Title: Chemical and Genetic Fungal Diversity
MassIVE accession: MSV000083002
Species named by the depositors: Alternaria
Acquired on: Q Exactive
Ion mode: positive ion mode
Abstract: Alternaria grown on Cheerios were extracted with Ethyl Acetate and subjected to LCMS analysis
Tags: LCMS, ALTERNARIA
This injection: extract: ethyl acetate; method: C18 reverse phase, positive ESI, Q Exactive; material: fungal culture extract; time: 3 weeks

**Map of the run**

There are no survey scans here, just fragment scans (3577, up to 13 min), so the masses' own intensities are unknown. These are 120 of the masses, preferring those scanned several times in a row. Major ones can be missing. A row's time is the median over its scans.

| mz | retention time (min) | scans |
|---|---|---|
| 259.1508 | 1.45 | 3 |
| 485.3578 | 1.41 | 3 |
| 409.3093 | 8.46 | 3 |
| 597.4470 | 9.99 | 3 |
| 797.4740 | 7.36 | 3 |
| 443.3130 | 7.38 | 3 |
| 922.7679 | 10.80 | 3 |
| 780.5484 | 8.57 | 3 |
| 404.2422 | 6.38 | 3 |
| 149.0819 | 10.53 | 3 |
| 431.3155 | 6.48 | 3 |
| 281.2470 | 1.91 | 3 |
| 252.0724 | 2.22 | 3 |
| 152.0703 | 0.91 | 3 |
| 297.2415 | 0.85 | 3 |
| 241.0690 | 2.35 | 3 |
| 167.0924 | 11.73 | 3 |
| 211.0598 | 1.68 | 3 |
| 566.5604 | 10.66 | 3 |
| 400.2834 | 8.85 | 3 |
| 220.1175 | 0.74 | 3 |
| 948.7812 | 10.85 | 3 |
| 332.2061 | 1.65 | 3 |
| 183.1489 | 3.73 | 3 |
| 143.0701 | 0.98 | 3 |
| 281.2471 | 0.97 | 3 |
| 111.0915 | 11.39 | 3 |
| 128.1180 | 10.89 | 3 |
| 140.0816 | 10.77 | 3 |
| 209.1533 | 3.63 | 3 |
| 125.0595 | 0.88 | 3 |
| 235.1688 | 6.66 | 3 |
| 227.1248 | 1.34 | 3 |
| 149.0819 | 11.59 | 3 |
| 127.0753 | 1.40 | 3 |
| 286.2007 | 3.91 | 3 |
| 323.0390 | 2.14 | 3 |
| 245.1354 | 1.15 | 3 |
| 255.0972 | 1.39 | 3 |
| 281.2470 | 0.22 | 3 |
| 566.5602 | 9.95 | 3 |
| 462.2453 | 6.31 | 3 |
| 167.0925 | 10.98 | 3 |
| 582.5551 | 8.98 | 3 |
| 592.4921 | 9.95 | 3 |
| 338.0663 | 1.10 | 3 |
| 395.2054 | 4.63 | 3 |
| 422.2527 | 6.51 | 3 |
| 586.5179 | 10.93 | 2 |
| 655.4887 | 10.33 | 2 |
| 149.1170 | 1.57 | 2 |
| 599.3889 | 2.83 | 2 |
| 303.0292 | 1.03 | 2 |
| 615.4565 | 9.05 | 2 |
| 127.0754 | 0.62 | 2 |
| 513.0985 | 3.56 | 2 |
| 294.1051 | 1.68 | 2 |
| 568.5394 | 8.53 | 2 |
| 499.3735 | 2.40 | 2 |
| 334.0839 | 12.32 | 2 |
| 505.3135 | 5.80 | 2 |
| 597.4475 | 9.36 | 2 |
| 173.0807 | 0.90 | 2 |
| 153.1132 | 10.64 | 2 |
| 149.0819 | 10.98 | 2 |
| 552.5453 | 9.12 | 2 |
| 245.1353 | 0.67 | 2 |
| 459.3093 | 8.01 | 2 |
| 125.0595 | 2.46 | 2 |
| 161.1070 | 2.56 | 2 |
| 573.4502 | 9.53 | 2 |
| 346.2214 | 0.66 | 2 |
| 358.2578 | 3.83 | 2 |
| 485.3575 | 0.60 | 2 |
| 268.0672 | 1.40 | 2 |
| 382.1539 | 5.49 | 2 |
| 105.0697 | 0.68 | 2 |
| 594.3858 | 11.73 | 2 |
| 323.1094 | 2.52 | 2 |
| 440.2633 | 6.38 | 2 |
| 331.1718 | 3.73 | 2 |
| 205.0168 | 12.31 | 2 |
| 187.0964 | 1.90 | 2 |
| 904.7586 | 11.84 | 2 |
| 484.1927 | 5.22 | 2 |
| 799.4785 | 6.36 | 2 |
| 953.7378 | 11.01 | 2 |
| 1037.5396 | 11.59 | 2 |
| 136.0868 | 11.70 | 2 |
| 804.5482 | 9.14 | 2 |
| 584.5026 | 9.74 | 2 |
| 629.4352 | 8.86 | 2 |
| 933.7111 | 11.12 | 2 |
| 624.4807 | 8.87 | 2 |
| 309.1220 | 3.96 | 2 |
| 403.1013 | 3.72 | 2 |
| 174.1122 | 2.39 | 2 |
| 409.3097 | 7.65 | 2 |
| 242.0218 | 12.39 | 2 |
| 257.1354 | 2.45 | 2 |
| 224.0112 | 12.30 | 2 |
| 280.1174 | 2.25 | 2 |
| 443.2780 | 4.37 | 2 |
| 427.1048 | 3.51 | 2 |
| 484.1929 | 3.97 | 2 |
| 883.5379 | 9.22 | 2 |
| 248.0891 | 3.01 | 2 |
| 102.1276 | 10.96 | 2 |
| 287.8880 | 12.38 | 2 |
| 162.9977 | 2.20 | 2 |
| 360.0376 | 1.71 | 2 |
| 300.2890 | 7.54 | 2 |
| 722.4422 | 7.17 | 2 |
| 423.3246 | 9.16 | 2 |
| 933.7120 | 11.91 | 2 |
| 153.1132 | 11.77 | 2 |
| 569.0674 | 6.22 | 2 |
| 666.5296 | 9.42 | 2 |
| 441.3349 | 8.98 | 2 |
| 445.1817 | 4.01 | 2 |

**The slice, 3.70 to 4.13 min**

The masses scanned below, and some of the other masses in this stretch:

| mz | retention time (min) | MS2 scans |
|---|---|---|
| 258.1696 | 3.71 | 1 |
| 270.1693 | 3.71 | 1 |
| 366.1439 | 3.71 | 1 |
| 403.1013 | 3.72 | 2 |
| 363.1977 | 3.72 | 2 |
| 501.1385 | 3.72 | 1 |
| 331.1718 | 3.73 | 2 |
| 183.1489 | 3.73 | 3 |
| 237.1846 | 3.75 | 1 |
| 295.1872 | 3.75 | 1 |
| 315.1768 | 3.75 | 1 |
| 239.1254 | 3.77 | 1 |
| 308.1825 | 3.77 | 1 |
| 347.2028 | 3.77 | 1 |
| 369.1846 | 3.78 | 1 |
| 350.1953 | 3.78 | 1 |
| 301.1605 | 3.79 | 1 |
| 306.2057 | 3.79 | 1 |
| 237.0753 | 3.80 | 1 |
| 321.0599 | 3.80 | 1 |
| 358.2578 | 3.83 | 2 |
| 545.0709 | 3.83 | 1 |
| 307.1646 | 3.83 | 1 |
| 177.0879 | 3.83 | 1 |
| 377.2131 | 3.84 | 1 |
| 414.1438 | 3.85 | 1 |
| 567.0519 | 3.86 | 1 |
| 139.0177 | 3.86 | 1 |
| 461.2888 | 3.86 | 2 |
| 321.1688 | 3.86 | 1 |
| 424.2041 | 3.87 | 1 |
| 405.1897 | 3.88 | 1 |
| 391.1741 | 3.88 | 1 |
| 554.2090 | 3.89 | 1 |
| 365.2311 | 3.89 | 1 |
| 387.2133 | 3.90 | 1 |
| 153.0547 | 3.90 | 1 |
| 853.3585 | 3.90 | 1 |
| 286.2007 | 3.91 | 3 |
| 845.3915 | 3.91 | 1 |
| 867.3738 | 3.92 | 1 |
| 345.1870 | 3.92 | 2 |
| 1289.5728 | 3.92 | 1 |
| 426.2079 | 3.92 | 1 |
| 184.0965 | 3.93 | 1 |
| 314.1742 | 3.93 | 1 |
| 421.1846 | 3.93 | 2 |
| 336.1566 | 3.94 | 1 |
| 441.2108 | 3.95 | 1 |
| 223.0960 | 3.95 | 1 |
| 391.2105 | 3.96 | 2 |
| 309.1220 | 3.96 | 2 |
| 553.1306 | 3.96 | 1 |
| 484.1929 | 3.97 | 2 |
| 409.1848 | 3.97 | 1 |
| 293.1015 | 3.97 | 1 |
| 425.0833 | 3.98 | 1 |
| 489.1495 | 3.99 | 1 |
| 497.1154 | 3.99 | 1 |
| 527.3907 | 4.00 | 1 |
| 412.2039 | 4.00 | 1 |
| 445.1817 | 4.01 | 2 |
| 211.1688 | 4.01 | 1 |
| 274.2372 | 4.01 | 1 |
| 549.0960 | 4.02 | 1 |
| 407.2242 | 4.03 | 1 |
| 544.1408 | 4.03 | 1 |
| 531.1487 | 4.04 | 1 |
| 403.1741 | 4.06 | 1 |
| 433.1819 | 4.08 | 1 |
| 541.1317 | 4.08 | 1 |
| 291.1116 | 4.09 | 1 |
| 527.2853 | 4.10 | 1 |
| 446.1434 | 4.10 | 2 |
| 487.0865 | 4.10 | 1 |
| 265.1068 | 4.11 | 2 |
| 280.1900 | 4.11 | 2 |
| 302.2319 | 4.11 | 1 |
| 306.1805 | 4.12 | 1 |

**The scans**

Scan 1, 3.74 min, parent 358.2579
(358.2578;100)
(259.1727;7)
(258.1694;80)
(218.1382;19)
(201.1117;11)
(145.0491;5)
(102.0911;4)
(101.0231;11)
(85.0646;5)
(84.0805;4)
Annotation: Likely formula C19H35NO5 ([M+H]+, ion C19H36NO5+).
Peaks: 84.0805 C5H10N+; 85.0646 C5H9O+; 101.0231 C4H5O3+; 102.0911 C5H12NO+; 145.0491 C6H9O4+; 201.1117 C10H17O4+; 218.1382 C10H20NO4+; 258.1694 C13H24NO4+; 358.2578 C19H36NO5+ precursor
Chance of each structure for C19H35NO5 [M+H]+: CCCCOC(=O)CCC(=O)OCCN1C(C)(C)CC(O)CC1(C)C (in silico) 20%; CC(C)COC(=O)CCC(=O)OCCN1C(C)(C)CC(O)CC1(C)C (in silico) 3%; none of these 77%

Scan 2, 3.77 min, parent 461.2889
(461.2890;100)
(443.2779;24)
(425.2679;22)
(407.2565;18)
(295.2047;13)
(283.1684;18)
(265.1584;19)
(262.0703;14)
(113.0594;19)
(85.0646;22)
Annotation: Composition C27H41O6+; not identified further.
Peaks: 85.0646 C5H9O+; 113.0594 C6H9O2+; 283.1684 C19H23O2+; 295.2047 C21H27O+; 407.2565 C27H35O3+ (loss of 3 H2O); 425.2679 C27H37O4+ (loss of 2 H2O); 443.2779 C27H39O5+ (loss of H2O); 461.2890 C27H41O6+ precursor

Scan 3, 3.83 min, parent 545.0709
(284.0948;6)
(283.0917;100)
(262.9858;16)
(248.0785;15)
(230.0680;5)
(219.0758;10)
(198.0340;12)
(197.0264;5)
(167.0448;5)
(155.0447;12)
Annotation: Tentatively Outovirin C, COc1ccc(C2SSSC34CC5(O)C(O)C=CC(O)C5ON3C(=O)C2N(C)C4=O)c(O)c1OC or a related isomer (C21H24N2O9S3, [M+H]+).
Peaks: 155.0447 C6H7N2O3+; 167.0448 C7H7N2O3+; 197.0264 C9H9O3S+; 219.0758 C11H11N2O3+; 248.0785 C12H12N2O4+•; 262.9858 C8H7O8S+; 283.0917 C12H15N2O6+
Chance of each structure for C21H24N2O9S3 [M+H]+: Outovirin C, COc1ccc(C2SSSC34CC5(O)C(O)C=CC(O)C5ON3C(=O)C2N(C)C4=O)c(O)c1OC 32%; none of these 68%

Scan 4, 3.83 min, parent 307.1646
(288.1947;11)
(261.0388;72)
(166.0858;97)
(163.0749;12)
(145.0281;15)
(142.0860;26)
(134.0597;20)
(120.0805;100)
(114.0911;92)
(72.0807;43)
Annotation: Tentatively Acetyl-valyl-phenylalanine, CC(=O)NC(C(=O)NC(Cc1ccccc1)C(=O)O)C(C)C or a related isomer (C16H22N2O4, [M+H]+). Likely class: Carboxylic acids and derivatives.
Peaks: 72.0807 C4H10N+; 114.0911 C6H12NO+; 120.0805 C8H10N+; 134.0597 C8H8NO+; 142.0860 C7H12NO2+; 145.0281 C9H5O2+; 163.0749 C10H11O2+; 166.0858 C9H12NO2+
Chance of each structure for C16H22N2O4 [M+H]+: Acetyl-valyl-phenylalanine, CC(=O)NC(C(=O)NC(Cc1ccccc1)C(=O)O)C(C)C 26%; none of these 74%

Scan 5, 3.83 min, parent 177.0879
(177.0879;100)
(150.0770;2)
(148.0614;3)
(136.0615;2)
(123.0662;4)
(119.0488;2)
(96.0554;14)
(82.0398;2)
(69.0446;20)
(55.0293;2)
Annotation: Likely formula C7H8N6 ([M+H]+, ion C7H9N6+).
Peaks: 55.0293 C2H3N2+; 69.0446 C3H5N2+; 82.0398 C3H4N3+ (loss of C4H5N3); 96.0554 C4H6N3+ (loss of C3H3N3); 123.0662 C5H7N4+ (loss of C2H2N2); 136.0615 C5H6N5+ (loss of C2H3N); 148.0614 C6H6N5+ (loss of CH3N); 150.0770 C6H8N5+ (loss of HCN); 177.0879 C7H9N6+ precursor

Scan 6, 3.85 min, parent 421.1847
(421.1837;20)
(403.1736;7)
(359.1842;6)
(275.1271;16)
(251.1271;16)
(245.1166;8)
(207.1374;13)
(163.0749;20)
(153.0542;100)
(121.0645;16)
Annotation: Likely formula C22H28O8 ([M+H]+, ion C22H29O8+).
Peaks: 121.0645 C8H9O+; 153.0542 C8H9O3+; 163.0749 C10H11O2+; 207.1374 C13H19O2+; 245.1166 C15H17O3+; 251.1271 C14H19O4+; 275.1271 C16H19O4+; 359.1842 C21H27O5+ (loss of CH2O3); 403.1736 C22H27O7+ (loss of H2O); 421.1837 C22H29O8+ precursor
Chance of each structure for C22H28O8 [M+H]+: Emerone A, Cc1oc(=O)c2c(c1C)OC1(C)C(O)C(=O)C3(O)C(C)(C)C(=O)CC3(O)C(C)C1C2 8%; Aspertetranone C, Cc1oc(=O)c2c(c1C)OC1(C)C(C2)C(C)C2(O)CC(=O)C(C)(C)C(=O)C2(O)C1O 8%; none of these 84%

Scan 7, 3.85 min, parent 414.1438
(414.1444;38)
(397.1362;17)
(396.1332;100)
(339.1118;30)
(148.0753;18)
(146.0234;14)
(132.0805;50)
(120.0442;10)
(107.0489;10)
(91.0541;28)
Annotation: Likely formula C24H19N3O4 ([M+H]+, ion C24H20N3O4+).
Peaks: 91.0541 C7H7+; 107.0489 C7H7O+; 120.0442 C7H6NO+; 132.0805 C9H10N+; 148.0753 C9H10NO+; 339.1118 C22H15N2O2+ (loss of C2H5NO2); 396.1332 C24H18N3O3+ (loss of H2O); 414.1444 C24H20N3O4+ precursor

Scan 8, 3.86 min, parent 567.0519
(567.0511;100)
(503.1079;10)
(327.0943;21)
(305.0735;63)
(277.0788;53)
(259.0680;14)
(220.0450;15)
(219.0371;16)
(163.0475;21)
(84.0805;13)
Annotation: Elutes with scan 3, and together they fit one molecule, C21H24N2O9S3, as [M+H]+ there and [M+Na]+ here. The ion is then C21H24N2NaO9S3+.
Peaks: 84.0805 C5H10N+; 163.0475 C6H8N2NaO2+; 219.0371 C8H8N2NaO4+; 259.0680 C11H12N2NaO4+; 327.0943 C16H20N2NaS2+; 503.1079 C21H24N2NaO9S+ (loss of S2); 567.0511 C21H24N2NaO9S3+ precursor
Chance of each structure for C21H24N2O9S3 [M+Na]+: Outovirin C, COc1ccc(C2SSSC34CC5(O)C(O)C=CC(O)C5ON3C(=O)C2N(C)C4=O)c(O)c1OC 15%; none of these 85%

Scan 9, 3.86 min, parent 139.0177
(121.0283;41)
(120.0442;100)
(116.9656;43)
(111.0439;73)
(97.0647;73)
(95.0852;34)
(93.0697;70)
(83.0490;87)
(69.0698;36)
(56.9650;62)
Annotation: Reads as calcium adduct ion (CaC4H7N2O+). This scan alone may not settle the call.

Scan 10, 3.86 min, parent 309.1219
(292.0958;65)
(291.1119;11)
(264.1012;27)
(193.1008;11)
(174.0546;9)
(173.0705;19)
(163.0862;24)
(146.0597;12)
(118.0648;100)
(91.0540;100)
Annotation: Likely formula C18H16N2O3 ([M+H]+, ion C18H17N2O3+).
Peaks: 91.0540 C7H7+; 118.0648 C8H8N+; 146.0597 C9H8NO+; 163.0862 C9H11N2O+; 173.0705 C10H9N2O+; 174.0546 C10H8NO2+; 193.1008 C15H13+; 264.1012 C17H14NO2+ (loss of CH3NO); 291.1119 C18H15N2O2+ (loss of H2O); 292.0958 C18H14NO3+ (loss of NH3)

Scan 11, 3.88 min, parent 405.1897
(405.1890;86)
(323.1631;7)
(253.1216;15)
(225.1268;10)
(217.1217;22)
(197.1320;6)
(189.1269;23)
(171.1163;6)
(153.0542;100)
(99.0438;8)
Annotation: Likely formula C22H28O7 ([M+H]+, ion C22H29O7+).
Peaks: 99.0438 C5H7O2+; 153.0542 C8H9O3+; 171.1163 C13H15+; 189.1269 C13H17O+; 197.1320 C15H17+; 217.1217 C14H17O2+; 225.1268 C16H17O+; 253.1216 C17H17O2+; 323.1631 C21H23O3+; 405.1890 C22H29O7+ precursor

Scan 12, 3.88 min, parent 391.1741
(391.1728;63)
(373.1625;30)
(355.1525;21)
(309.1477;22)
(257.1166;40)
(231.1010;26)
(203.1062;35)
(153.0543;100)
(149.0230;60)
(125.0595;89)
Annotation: Likely formula C21H26O7 ([M+H]+, ion C21H27O7+).
Peaks: 125.0595 C7H9O2+; 149.0230 C8H5O3+; 153.0543 C8H9O3+; 203.1062 C13H15O2+; 231.1010 C14H15O3+; 257.1166 C16H17O3+; 309.1477 C20H21O3+; 355.1525 C21H23O5+ (loss of 2 H2O); 373.1625 C21H25O6+ (loss of H2O); 391.1728 C21H27O7+ precursor

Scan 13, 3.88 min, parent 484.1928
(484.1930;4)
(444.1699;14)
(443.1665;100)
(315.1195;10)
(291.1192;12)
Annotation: Tentative formulas, best first: C24H31NNaO8+, score 0.45; C19H35NO11P+, score 0.27; C30H30NO3S+, score 0.21.

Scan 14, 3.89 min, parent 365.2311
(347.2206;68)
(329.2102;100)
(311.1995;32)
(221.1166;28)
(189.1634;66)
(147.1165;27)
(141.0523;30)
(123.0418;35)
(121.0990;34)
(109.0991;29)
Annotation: Likely formula C21H32O5 ([M+H]+, ion C21H33O5+). This scan alone may not settle the call.
Peaks: 147.1165 C11H15+; 189.1634 C14H21+; 221.1166 C13H17O3+; 311.1995 C21H27O2+ (loss of 3 H2O); 329.2102 C21H29O3+ (loss of 2 H2O); 347.2206 C21H31O4+ (loss of H2O)

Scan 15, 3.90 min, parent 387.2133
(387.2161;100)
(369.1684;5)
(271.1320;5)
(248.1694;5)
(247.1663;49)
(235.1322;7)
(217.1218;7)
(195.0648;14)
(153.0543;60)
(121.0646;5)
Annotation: Comes out with scan 14, and the two masses fit one molecule, C21H32O5, as [M+H]+ there and [M+Na]+ here. Going by this scan only: Tentative formulas, best first: C21H32NaO5+, score 0.08. By mass alone: 153.0543 C8H9O3+, 121.0646 C8H9O+.

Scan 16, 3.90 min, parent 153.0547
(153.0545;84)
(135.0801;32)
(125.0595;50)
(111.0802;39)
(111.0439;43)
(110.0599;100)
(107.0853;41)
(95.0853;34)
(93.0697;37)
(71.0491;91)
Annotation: Composition C8H9O3+; not identified further.
Peaks: 71.0491 C4H7O+ (loss of C4H2O2); 111.0439 C6H7O2+ (loss of C2H2O); 125.0595 C7H9O2+ (loss of CO); 153.0545 C8H9O3+ precursor

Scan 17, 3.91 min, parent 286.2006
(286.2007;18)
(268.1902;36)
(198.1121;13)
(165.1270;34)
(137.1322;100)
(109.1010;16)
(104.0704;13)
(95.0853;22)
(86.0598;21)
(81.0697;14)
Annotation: Composition C15H28NO4+; not identified further.
Peaks: 81.0697 C6H9+; 86.0598 C4H8NO+; 95.0853 C7H11+; 104.0704 C4H10NO2+; 109.1010 C8H13+; 137.1322 C10H17+; 165.1270 C11H17O+; 198.1121 C10H16NO3+ (loss of C5H12O); 268.1902 C15H26NO3+ (loss of H2O); 286.2007 C15H28NO4+ precursor

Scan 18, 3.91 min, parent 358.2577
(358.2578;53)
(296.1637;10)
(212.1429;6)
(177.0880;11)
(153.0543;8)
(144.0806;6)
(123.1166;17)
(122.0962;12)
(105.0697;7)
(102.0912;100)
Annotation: Ion formula probably C19H36NO5+.
Peaks: 102.0912 C5H12NO+; 105.0697 C8H9+; 122.0962 C8H12N+; 123.1166 C9H15+; 144.0806 C10H10N+; 153.0543 C8H9O3+; 358.2578 C19H36NO5+ precursor
Chance of each structure for C19H35NO5 [M+H]+: CCCCOC(=O)CCC(=O)OC1CC(C)(C)N(CCO)C(C)(C)C1 (in silico) 12%; none of these 88%

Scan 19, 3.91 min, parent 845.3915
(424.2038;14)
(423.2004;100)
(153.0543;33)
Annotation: Ion formula probably C44H61O16+. This ion alone may not settle the call.
Peaks: 153.0543 C8H9O3+; 423.2004 C22H31O8+

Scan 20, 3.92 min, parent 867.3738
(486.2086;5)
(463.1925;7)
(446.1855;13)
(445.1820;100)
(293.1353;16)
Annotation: Ion formula probably C44H60NaO16+. This ion alone may not settle the call.
Peaks: 293.1353 C14H22NaO5+; 445.1820 C22H30NaO8+; 463.1925 C22H32NaO9+

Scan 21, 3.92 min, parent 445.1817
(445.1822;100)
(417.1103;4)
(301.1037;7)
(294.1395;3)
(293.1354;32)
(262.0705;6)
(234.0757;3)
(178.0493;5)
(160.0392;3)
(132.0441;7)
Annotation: Likely formula C22H30O8 ([M+Na]+, ion C22H30NaO8+). This ion alone may not settle the call.
Peaks: 293.1354 C14H22NaO5+; 301.1037 C15H18NaO5+; 445.1822 C22H30NaO8+ precursor

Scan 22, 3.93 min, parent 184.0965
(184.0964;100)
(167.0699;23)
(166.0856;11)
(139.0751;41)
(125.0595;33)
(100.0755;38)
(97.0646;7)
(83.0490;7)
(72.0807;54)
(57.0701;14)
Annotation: Likely formula C9H13NO3 ([M+H]+, ion C9H14NO3+).
Peaks: 57.0701 C4H9+; 72.0807 C4H10N+; 83.0490 C5H7O+; 97.0646 C6H9O+ (loss of C3H5NO2); 100.0755 C5H10NO+ (loss of C4H4O2); 125.0595 C7H9O2+ (loss of C2H5NO); 139.0751 C8H11O2+ (loss of CH3NO); 166.0856 C9H12NO2+ (loss of H2O); 167.0699 C9H11O3+ (loss of NH3); 184.0964 C9H14NO3+ precursor
Chance of each structure for C9H13NO3 [M+H]+: 3-Aipta, CC(=O)C1=C(O)C(C(C)C)NC1=O 25%; 5-ethyl-3-(1-hydroxyethylidene)piperidine-2,4-dione, CCC1CNC(=O)C(=C(C)O)C1=O 9%; none of these 66%

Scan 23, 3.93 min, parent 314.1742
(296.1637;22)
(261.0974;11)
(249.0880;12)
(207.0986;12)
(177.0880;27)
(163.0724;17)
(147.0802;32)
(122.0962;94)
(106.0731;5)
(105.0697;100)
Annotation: Ion formula probably C19H24NO3+. This ion alone may not settle the call.
Peaks: 105.0697 C8H9+; 122.0962 C8H12N+; 147.0802 C10H11O+; 296.1637 C19H22NO2+ (loss of H2O)

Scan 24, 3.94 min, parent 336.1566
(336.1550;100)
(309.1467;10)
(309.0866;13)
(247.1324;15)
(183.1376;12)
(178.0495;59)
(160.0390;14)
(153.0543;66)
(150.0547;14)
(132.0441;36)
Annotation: Tentative formulas, best first: C14H27NO6P+, score 0.47. Neutral losses: HCN to 309.1467. By mass alone: 153.0543 C8H9O3+.

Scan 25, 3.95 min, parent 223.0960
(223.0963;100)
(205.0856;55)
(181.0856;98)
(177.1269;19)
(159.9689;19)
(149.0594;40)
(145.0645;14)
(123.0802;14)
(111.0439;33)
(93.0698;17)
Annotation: Likely formula C12H14O4 ([M+H]+, ion C12H15O4+).
Peaks: 93.0698 C7H9+; 111.0439 C6H7O2+; 123.0802 C8H11O+; 145.0645 C10H9O+ (loss of C2H6O3); 149.0594 C9H9O2+ (loss of C3H6O2); 181.0856 C10H13O3+ (loss of C2H2O); 205.0856 C12H13O3+ (loss of H2O); 223.0963 C12H15O4+ precursor

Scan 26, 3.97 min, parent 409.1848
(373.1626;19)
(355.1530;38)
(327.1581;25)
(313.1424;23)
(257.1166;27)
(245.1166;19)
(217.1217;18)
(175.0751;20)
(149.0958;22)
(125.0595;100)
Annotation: Likely formula C21H28O8 ([M+H]+, ion C21H29O8+).
Peaks: 125.0595 C7H9O2+; 149.0958 C10H13O+; 175.0751 C11H11O2+; 217.1217 C14H17O2+; 245.1166 C15H17O3+; 257.1166 C16H17O3+; 313.1424 C19H21O4+; 327.1581 C20H23O4+; 355.1530 C21H23O5+ (loss of 3 H2O); 373.1626 C21H25O6+ (loss of 2 H2O)

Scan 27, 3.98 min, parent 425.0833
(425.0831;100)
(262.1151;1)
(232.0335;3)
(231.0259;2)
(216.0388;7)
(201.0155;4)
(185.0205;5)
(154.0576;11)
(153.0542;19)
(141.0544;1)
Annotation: Ion formula probably C20H18NaO9+.
Peaks: 141.0544 C7H9O3+; 153.0542 C8H9O3+; 185.0205 C9H6NaO3+; 201.0155 C9H6NaO4+; 216.0388 C10H9NaO4+•; 231.0259 C10H8NaO5+; 232.0335 C10H9NaO5+•; 425.0831 C20H18NaO9+ precursor

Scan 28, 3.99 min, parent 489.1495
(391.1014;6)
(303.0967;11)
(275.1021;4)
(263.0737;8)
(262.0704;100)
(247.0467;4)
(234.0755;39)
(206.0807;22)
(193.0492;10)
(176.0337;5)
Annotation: Likely formula C23H24N2O10 ([M+H]+, ion C23H25N2O10+). Likely class: Coumarins and derivatives.
Peaks: 176.0337 C9H6NO3+; 193.0492 C10H9O4+; 206.0807 C11H12NO3+; 234.0755 C12H12NO4+; 262.0704 C13H12NO5+; 275.1021 C14H15N2O4+; 303.0967 C15H15N2O5+; 391.1014 C19H19O9+ (loss of C4H6N2O)

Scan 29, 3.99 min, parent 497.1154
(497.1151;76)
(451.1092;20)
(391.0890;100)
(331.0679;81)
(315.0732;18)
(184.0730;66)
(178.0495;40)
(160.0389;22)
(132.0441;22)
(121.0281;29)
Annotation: Neutral losses: CH2O2 to 451.1092.

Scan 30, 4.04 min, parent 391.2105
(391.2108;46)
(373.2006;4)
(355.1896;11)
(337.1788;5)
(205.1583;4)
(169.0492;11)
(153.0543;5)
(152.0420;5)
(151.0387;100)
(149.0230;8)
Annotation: Composition C22H31O6+; not identified further.
Peaks: 149.0230 C8H5O3+; 151.0387 C8H7O3+; 153.0543 C8H9O3+; 169.0492 C8H9O4+; 337.1788 C22H25O3+ (loss of 3 H2O); 355.1896 C22H27O4+ (loss of 2 H2O); 391.2108 C22H31O6+ precursor

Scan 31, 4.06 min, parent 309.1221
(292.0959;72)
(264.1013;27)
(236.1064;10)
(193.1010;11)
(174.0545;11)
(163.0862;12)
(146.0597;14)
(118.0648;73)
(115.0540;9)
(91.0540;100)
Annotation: Likely formula C18H16N2O3 ([M+H]+, ion C18H17N2O3+).
Peaks: 91.0540 C7H7+; 115.0540 C9H7+; 118.0648 C8H8N+; 146.0597 C9H8NO+; 163.0862 C9H11N2O+; 174.0545 C10H8NO2+; 193.1010 C15H13+; 236.1064 C16H14NO+ (loss of C2H3NO2); 264.1013 C17H14NO2+ (loss of CH3NO); 292.0959 C18H14NO3+ (loss of NH3)

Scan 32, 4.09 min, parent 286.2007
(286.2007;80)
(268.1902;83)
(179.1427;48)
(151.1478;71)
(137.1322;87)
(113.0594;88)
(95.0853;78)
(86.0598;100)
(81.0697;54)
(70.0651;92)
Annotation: Composition C15H28NO4+; not identified further.
Peaks: 70.0651 C4H8N+; 81.0697 C6H9+; 86.0598 C4H8NO+; 95.0853 C7H11+; 113.0594 C6H9O2+; 137.1322 C10H17+; 151.1478 C11H19+; 179.1427 C12H19O+; 268.1902 C15H26NO3+ (loss of H2O); 286.2007 C15H28NO4+ precursor

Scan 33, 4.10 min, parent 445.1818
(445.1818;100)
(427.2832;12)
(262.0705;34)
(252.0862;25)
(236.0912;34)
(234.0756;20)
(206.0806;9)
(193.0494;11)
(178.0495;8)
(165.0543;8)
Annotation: Not annotated.

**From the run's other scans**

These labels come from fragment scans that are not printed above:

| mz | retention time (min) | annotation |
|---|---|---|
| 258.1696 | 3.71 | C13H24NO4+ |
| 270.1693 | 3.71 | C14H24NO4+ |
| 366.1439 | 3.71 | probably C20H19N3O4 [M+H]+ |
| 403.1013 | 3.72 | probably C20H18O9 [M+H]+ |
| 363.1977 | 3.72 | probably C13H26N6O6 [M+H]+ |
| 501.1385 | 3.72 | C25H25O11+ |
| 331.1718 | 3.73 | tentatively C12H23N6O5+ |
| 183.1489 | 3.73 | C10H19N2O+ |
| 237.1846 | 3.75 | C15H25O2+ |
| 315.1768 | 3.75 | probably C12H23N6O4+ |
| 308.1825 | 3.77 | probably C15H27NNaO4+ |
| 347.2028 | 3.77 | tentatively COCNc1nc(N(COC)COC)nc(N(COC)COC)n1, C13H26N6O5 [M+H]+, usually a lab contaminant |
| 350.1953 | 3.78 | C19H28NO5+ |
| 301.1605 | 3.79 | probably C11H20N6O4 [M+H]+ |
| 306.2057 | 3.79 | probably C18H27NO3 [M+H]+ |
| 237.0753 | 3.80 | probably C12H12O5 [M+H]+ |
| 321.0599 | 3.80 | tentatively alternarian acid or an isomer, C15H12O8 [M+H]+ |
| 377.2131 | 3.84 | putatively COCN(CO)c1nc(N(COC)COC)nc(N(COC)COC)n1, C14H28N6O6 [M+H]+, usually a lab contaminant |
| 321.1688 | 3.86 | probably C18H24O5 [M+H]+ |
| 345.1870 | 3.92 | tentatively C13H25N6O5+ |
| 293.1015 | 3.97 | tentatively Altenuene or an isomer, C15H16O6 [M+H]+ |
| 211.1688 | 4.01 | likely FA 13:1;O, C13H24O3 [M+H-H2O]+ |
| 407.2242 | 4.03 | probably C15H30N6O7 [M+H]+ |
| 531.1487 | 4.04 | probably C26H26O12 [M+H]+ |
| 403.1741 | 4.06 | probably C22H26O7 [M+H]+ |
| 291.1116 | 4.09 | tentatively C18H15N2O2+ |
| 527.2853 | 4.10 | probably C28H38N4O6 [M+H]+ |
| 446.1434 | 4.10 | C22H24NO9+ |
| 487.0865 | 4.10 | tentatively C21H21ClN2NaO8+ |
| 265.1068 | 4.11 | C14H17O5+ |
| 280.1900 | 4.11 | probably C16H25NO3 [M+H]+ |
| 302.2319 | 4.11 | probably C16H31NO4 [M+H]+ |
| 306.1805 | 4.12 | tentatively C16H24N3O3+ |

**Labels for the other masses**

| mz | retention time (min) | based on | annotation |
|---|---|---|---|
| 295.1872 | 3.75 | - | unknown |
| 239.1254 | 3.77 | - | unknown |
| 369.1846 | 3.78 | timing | probably [M+Na]+ of the molecule that gives 347.2028 (tentatively COCNc1nc(N(COC)COC)nc(N(COC)COC)n1), usually a lab contaminant |
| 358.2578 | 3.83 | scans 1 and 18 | probably C19H35NO5 [M+H]+ |
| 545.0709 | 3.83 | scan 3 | tentatively Outovirin C or an isomer, C21H24N2O9S3 [M+H]+ |
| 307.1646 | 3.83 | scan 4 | tentatively Acetyl-valyl-phenylalanine or an isomer, C16H22N2O4 [M+H]+ |
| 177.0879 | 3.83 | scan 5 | probably C7H8N6 [M+H]+ |
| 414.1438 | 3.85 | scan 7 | probably C24H19N3O4 [M+H]+ |
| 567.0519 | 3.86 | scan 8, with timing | probably [M+Na]+ of the molecule that gives 545.0709 (tentatively Outovirin C or an isomer) |
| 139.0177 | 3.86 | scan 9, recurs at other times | probably a calcium adduct ion (perhaps background, or a peak's tail) |
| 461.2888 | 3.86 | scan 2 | C27H41O6+ |
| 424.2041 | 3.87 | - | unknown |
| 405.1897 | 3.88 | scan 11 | probably C22H28O7 [M+H]+ |
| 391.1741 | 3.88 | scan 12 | probably C21H26O7 [M+H]+ |
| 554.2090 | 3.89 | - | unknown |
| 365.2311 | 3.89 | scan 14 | probably C21H32O5 [M+H]+ |
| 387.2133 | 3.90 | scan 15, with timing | probably [M+Na]+ of the molecule that gives 365.2311 (C21H32O5) |
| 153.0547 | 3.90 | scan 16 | C8H9O3+ |
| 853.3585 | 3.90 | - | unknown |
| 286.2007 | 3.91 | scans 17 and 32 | C15H28NO4+ |
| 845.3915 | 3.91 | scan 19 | tentatively C44H61O16+ |
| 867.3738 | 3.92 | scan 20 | tentatively C44H60NaO16+ |
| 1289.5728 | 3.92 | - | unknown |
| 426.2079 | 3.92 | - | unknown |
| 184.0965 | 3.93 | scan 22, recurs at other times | probably C9H13NO3 [M+H]+ (perhaps background, or a peak's tail) |
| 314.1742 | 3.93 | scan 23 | tentatively C19H24NO3+ |
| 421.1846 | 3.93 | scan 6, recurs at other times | probably C22H28O8 [M+H]+ (perhaps background, or a peak's tail) |
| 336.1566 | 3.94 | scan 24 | unknown |
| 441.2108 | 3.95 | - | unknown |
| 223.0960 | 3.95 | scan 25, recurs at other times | probably C12H14O4 [M+H]+ (perhaps background, or a peak's tail) |
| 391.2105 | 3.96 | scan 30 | C22H31O6+ |
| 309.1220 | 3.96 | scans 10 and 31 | probably C18H16N2O3 [M+H]+ |
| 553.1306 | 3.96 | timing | probably [M+Na]+ of the molecule that gives 531.1487 (C26H26O12) |
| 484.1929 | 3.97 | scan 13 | unknown |
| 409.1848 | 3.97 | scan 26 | probably C21H28O8 [M+H]+ |
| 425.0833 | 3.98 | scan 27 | tentatively C20H18NaO9+ |
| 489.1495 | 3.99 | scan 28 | probably C23H24N2O10 [M+H]+ |
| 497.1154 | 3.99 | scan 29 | unknown |
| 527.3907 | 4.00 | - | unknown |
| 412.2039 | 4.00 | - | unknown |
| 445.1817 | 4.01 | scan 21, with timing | probably C22H30O8 [M+Na]+, though it may just be [M+K]+ of the molecule that gives 407.2242 (C15H30N6O7) |
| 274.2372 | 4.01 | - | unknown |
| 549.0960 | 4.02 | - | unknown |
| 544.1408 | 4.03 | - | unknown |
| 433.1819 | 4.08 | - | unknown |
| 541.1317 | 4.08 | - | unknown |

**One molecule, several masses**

- At 3.77 min, 2 masses probably come from one molecule, tentatively COCNc1nc(N(COC)COC)nc(N(COC)COC)n1 (C13H26N6O5), usually a lab contaminant: 347.2028 [M+H]+ and 369.1846 [M+Na]+.
- At 3.83 min, 2 masses probably come from one molecule, tentatively Outovirin C or an isomer (C21H24N2O9S3): 545.0709 [M+H]+ and 567.0519 [M+Na]+.
- At 3.89 min, 2 masses probably come from one molecule, C21H32O5: 365.2311 [M+H]+ and 387.2133 [M+Na]+.
- At 4.04 min, 2 masses probably come from one molecule, C26H26O12: 531.1487 [M+H]+ and 553.1306 [M+Na]+.